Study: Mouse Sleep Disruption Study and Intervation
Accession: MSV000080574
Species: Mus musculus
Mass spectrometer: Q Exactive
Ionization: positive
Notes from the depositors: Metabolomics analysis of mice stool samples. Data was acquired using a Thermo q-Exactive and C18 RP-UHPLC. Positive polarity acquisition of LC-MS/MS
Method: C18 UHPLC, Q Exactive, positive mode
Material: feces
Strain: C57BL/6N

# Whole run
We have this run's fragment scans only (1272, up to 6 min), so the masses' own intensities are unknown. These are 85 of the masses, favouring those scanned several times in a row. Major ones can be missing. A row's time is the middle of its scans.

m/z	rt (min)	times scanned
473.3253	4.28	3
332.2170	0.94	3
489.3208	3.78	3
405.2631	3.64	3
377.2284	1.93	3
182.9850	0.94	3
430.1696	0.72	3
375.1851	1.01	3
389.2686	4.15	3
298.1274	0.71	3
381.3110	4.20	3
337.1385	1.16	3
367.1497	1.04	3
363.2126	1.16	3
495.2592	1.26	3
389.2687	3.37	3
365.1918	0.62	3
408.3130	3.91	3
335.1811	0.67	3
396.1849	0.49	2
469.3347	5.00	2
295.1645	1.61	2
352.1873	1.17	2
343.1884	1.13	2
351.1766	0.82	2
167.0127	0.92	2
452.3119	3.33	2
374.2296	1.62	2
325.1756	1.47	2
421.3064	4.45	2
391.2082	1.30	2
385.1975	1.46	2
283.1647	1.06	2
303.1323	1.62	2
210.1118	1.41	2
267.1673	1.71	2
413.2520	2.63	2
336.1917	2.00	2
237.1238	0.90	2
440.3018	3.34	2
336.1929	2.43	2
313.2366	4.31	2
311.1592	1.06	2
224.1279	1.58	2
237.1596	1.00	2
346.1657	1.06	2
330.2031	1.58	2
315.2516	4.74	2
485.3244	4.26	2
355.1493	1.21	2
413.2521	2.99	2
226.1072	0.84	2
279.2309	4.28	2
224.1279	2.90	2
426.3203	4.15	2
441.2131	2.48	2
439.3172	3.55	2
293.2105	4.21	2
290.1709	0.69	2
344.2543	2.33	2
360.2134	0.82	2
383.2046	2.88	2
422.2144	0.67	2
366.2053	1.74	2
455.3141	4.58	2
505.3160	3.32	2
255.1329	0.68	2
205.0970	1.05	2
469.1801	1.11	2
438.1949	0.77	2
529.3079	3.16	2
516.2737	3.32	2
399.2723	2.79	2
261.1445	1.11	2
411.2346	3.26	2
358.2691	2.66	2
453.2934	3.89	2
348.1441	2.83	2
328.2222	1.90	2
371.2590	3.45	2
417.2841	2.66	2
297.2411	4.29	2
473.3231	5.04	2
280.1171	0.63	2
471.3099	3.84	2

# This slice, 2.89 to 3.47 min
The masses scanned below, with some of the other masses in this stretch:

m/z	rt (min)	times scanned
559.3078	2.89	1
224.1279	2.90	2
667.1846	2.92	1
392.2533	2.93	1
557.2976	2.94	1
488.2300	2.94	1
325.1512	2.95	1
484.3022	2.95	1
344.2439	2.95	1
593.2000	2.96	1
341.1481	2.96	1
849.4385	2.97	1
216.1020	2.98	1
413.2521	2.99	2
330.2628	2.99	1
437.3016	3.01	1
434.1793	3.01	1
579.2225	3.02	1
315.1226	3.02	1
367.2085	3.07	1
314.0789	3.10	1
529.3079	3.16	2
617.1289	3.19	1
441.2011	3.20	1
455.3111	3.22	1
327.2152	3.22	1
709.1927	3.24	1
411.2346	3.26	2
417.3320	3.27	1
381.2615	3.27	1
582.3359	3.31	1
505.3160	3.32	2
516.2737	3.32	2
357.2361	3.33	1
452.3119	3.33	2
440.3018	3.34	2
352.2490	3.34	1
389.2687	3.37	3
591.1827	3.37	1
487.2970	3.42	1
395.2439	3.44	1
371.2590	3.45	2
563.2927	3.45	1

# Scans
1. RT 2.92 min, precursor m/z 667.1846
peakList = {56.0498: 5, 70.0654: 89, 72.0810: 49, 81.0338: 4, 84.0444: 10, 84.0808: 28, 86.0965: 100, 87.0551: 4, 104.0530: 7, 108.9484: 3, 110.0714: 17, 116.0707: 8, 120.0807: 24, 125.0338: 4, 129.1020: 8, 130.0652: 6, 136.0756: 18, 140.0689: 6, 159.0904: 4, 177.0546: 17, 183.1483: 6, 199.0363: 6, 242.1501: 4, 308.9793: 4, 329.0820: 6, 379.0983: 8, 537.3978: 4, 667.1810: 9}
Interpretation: By mass alone: 86.0965 C5H12N+, 84.0808 C5H10N+, 84.0444 C4H6NO+, 72.0810 C4H10N+, 70.0654 C4H8N+. Possible markers: 86.0965 (leucine or isoleucine immonium), 84.0808 (lysine or pipecolate immonium), 70.0654 (proline immonium). Candidate ion formulas, none certain: C22H39N2O19S+ 0.24. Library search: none.

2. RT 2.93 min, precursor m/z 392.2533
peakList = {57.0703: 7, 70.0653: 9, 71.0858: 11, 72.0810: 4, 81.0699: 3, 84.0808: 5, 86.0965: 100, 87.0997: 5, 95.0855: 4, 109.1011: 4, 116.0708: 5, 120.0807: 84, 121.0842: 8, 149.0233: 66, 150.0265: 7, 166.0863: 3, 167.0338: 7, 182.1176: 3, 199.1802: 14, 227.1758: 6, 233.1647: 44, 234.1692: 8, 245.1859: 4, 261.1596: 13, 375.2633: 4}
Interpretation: Likely formula C21H33N3O4 ([M+H]+, ion C21H34N3O4+).
Possible structures for C21H33N3O4 [M+H]+ (probability):
Ile-Phe-Ile, CCC(C)C(N)C(=O)NC(Cc1ccccc1)C(=O)NC(C(=O)O)C(C)CC (0.09)
Leu-Phe-Ile, CCC(C)C(NC(=O)C(Cc1ccccc1)NC(=O)C(N)CC(C)C)C(=O)O (0.07)
Leu-Phe-Leu, CC(C)CC(N)C(=O)NC(Cc1ccccc1)C(=O)NC(CC(C)C)C(=O)O (0.05)
Ile-Phe-Leu, CCC(C)C(N)C(=O)NC(Cc1ccccc1)C(=O)NC(CC(C)C)C(=O)O (0.03)
other (0.76)

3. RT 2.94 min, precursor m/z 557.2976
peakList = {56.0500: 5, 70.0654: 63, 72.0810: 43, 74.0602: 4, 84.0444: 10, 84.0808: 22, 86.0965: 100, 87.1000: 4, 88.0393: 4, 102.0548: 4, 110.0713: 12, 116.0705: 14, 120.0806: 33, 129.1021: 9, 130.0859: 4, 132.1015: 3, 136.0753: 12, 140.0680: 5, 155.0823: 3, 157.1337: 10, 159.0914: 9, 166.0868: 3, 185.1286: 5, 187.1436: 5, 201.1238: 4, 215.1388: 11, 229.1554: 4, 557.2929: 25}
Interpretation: Tentative composition C27H42N4NaO7+. Another ion of the same compound would help confirm this.

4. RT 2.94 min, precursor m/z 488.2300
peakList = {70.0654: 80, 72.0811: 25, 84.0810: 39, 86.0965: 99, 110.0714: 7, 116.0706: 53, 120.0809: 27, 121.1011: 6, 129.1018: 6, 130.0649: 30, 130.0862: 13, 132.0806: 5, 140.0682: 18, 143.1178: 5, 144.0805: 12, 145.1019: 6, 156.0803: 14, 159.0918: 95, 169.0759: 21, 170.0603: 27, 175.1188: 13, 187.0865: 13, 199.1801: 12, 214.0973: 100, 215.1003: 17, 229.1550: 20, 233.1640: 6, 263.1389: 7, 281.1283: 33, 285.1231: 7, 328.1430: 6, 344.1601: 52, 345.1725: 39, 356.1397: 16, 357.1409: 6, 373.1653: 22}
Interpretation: [M+H]+ of C27H29N5O4; probably NC(Cc1c[nH]c2ccccc12)C(=O)NC(Cc1c[nH]c2ccccc12)C(=O)N1CCCC1C(=O)O or a near isomer.

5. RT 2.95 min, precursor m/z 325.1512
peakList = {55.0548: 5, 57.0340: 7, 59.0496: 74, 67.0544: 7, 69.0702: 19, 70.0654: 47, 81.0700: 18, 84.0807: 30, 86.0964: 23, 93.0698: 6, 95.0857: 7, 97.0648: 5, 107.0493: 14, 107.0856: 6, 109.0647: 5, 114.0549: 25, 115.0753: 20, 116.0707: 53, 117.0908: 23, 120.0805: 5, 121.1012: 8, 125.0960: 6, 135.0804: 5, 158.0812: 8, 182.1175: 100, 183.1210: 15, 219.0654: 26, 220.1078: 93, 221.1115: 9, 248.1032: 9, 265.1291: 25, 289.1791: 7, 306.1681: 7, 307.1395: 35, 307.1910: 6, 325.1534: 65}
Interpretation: Mass differences fit H2O to 307.1395, C2H4O2 to 265.1291. Tentative composition C17H22N2NaO3+. Another ion of the same compound would help confirm this.

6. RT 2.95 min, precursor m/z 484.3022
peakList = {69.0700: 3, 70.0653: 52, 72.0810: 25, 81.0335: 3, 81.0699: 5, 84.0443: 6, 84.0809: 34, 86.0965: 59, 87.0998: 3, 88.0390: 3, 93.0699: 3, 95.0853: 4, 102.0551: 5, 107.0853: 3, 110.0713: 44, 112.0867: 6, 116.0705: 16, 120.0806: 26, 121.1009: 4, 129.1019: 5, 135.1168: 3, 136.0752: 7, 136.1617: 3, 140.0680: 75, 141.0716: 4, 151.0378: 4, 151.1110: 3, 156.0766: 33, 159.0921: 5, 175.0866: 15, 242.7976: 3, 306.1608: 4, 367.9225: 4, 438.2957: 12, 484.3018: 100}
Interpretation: Mass differences fit CH2O2 to 438.2957. Likely formula C24H41N3O7 ([M+H]+, ion C24H42N3O7+). This scan alone may not settle the call.

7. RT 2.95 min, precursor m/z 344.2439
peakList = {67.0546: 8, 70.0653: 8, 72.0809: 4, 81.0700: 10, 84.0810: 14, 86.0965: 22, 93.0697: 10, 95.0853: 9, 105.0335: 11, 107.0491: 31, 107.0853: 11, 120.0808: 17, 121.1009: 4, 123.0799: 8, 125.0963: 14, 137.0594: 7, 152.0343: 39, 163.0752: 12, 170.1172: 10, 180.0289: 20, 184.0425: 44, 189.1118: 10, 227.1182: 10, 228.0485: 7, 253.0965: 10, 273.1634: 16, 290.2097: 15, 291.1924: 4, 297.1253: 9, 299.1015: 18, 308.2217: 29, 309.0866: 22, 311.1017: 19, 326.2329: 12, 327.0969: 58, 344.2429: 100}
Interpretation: Mass differences fit H2O to 326.2329, 2 H2O to 308.2217. Tentative composition C18H34NO5+. This scan alone may not settle the call.

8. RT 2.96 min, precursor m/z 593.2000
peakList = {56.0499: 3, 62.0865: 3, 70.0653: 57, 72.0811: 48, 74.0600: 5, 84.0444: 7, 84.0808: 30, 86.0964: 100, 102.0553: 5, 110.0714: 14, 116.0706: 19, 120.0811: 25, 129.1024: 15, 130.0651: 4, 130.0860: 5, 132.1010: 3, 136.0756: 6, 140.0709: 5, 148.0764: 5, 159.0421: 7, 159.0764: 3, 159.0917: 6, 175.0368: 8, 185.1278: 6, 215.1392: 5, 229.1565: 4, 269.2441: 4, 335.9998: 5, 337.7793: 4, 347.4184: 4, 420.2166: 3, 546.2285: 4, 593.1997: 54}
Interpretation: By mass alone: 116.0706 C5H10NO2+, 86.0964 C5H12N+, 84.0808 C5H10N+, 72.0811 C4H10N+, 70.0653 C4H8N+. Possible markers: 86.0964 (leucine or isoleucine immonium), 84.0808 (lysine or pipecolate immonium), 70.0653 (proline immonium). Formula: undetermined. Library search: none.

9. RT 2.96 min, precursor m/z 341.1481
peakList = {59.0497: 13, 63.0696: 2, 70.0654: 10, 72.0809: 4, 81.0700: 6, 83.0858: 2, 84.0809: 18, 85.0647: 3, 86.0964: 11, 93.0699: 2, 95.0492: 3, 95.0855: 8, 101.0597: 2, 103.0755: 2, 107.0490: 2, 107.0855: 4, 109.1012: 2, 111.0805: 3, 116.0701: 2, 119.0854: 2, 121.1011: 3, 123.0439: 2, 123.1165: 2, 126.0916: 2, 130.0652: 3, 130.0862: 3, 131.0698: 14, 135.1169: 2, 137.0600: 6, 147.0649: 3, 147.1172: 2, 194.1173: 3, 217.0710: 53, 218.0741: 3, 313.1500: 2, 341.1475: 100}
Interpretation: By mass alone: 95.0855 C7H11+, 86.0964 C5H12N+, 84.0809 C5H10N+, 70.0654 C4H8N+, 59.0497 C3H7O+. Possible markers: 86.0964 (leucine or isoleucine immonium), 84.0809 (lysine or pipecolate immonium), 70.0654 (proline immonium). Formula: undetermined. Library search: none.

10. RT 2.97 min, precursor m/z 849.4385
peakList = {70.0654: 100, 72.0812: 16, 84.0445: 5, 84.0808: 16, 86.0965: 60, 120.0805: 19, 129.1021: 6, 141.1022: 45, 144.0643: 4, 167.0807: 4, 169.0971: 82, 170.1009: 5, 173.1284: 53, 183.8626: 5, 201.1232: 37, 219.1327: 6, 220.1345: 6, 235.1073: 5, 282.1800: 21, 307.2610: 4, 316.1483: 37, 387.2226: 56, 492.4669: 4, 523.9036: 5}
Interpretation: Likely formula C39H60N8O13 ([M+H]+, ion C39H61N8O13+). Class: Polypeptides.

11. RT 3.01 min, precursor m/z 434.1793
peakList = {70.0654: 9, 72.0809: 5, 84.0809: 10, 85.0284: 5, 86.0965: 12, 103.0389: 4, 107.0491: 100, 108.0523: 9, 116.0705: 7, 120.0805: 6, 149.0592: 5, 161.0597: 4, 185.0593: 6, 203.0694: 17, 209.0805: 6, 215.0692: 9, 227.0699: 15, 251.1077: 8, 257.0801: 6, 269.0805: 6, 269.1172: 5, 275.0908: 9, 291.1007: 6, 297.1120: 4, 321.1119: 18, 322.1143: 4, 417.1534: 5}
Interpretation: Likely formula C22H24O8 ([M+NH4]+, ion C22H28NO8+).

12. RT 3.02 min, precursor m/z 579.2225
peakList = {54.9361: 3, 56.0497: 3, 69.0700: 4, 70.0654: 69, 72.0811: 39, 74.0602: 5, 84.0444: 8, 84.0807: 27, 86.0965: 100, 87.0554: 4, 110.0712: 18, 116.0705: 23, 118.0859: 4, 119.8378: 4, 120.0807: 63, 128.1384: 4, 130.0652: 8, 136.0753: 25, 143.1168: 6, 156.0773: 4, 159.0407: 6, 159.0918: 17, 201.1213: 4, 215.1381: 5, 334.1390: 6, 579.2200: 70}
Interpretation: By mass alone: 116.0705 C5H10NO2+, 86.0965 C5H12N+, 84.0807 C5H10N+, 72.0811 C4H10N+, 70.0654 C4H8N+. Possible markers: 86.0965 (leucine or isoleucine immonium), 84.0807 (lysine or pipecolate immonium), 70.0654 (proline immonium). Formula: undetermined. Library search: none.

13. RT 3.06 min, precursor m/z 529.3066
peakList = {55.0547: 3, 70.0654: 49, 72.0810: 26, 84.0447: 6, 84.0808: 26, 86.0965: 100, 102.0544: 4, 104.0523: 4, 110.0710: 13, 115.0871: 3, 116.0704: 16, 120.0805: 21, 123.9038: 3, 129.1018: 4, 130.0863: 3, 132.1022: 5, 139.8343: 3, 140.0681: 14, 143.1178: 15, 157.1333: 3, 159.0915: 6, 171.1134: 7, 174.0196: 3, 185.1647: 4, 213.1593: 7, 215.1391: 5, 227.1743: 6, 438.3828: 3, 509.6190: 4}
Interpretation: By mass alone: 116.0704 C5H10NO2+, 86.0965 C5H12N+, 84.0808 C5H10N+, 72.0810 C4H10N+, 70.0654 C4H8N+. Possible markers: 86.0965 (leucine or isoleucine immonium), 84.0808 (lysine or pipecolate immonium), 70.0654 (proline immonium). Formula: undetermined. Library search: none.

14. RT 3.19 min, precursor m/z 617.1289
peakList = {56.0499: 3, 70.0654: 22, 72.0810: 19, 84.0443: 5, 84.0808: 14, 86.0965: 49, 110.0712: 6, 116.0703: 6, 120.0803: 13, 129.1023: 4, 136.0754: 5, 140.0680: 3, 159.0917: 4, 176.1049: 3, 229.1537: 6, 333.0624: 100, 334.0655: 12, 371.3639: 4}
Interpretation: By mass alone: 116.0703 C5H10NO2+, 86.0965 C5H12N+, 84.0808 C5H10N+, 72.0810 C4H10N+, 70.0654 C4H8N+. Possible markers: 86.0965 (leucine or isoleucine immonium), 70.0654 (proline immonium). Formula: undetermined. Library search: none.

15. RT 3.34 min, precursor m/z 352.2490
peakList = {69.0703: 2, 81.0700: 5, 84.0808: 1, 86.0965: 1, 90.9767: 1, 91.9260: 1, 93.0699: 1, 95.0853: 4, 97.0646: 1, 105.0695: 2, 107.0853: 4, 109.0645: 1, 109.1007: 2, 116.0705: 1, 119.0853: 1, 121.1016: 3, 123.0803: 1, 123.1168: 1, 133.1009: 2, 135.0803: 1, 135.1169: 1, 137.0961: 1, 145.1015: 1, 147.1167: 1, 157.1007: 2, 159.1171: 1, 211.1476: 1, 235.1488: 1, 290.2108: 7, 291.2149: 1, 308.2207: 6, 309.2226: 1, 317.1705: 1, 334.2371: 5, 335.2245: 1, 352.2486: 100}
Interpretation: Tentative composition C20H34NO4+.

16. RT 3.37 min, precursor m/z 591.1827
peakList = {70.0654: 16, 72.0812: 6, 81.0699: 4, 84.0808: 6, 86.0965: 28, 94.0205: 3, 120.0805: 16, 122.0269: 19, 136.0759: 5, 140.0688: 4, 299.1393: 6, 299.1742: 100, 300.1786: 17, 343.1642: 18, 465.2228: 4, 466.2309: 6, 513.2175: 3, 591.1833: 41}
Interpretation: By mass alone: 86.0965 C5H12N+, 84.0808 C5H10N+, 72.0812 C4H10N+, 70.0654 C4H8N+. Possible markers: 86.0965 (leucine or isoleucine immonium), 70.0654 (proline immonium). Formula: undetermined. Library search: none.

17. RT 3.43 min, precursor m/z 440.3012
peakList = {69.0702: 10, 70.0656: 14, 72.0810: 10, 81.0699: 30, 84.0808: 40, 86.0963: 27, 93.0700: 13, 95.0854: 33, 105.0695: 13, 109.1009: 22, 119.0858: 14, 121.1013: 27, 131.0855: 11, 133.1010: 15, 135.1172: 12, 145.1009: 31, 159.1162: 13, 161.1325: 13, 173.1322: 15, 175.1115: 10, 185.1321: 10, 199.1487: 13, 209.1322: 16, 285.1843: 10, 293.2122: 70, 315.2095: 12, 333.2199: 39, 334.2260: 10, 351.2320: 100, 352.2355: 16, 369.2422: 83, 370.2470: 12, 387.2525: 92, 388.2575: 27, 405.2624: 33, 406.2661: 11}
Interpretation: Ion formula C24H42NO6+; adduct and structure open. Class: Steroids and steroid derivatives.

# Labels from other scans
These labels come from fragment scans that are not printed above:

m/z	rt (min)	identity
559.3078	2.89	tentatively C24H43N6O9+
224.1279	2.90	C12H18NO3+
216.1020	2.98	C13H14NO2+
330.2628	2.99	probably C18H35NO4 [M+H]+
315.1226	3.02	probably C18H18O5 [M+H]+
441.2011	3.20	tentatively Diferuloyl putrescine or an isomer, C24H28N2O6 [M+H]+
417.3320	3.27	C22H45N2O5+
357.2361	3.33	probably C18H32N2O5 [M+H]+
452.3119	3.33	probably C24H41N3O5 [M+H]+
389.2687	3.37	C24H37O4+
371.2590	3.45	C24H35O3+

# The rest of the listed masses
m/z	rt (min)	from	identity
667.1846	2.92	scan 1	unknown
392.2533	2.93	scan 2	probably C21H33N3O4 [M+H]+
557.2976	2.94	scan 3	tentatively C27H42N4NaO7+
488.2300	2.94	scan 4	likely NC(Cc1c[nH]c2ccccc12)C(=O)NC(Cc1c[nH]c2ccccc12)C(=O)N1CCCC1C(=O)O or an isomer, C27H29N5O4 [M+H]+
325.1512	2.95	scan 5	tentatively C17H22N2NaO3+
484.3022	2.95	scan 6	probably C24H41N3O7 [M+H]+
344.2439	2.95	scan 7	tentatively C18H34NO5+
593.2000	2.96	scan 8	unknown
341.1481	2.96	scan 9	unknown
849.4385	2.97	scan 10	probably C39H60N8O13 [M+H]+
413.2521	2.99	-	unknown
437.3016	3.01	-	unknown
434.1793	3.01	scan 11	probably C22H24O8 [M+NH4]+
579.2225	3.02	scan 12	unknown
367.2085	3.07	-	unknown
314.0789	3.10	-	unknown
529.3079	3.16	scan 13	unknown
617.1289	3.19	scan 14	unknown
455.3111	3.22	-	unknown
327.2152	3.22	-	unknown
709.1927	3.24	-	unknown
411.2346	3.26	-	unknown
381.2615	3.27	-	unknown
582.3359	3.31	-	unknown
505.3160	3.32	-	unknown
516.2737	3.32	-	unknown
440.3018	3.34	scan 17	C24H42NO6+
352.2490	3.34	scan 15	tentatively C20H34NO4+
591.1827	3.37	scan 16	unknown
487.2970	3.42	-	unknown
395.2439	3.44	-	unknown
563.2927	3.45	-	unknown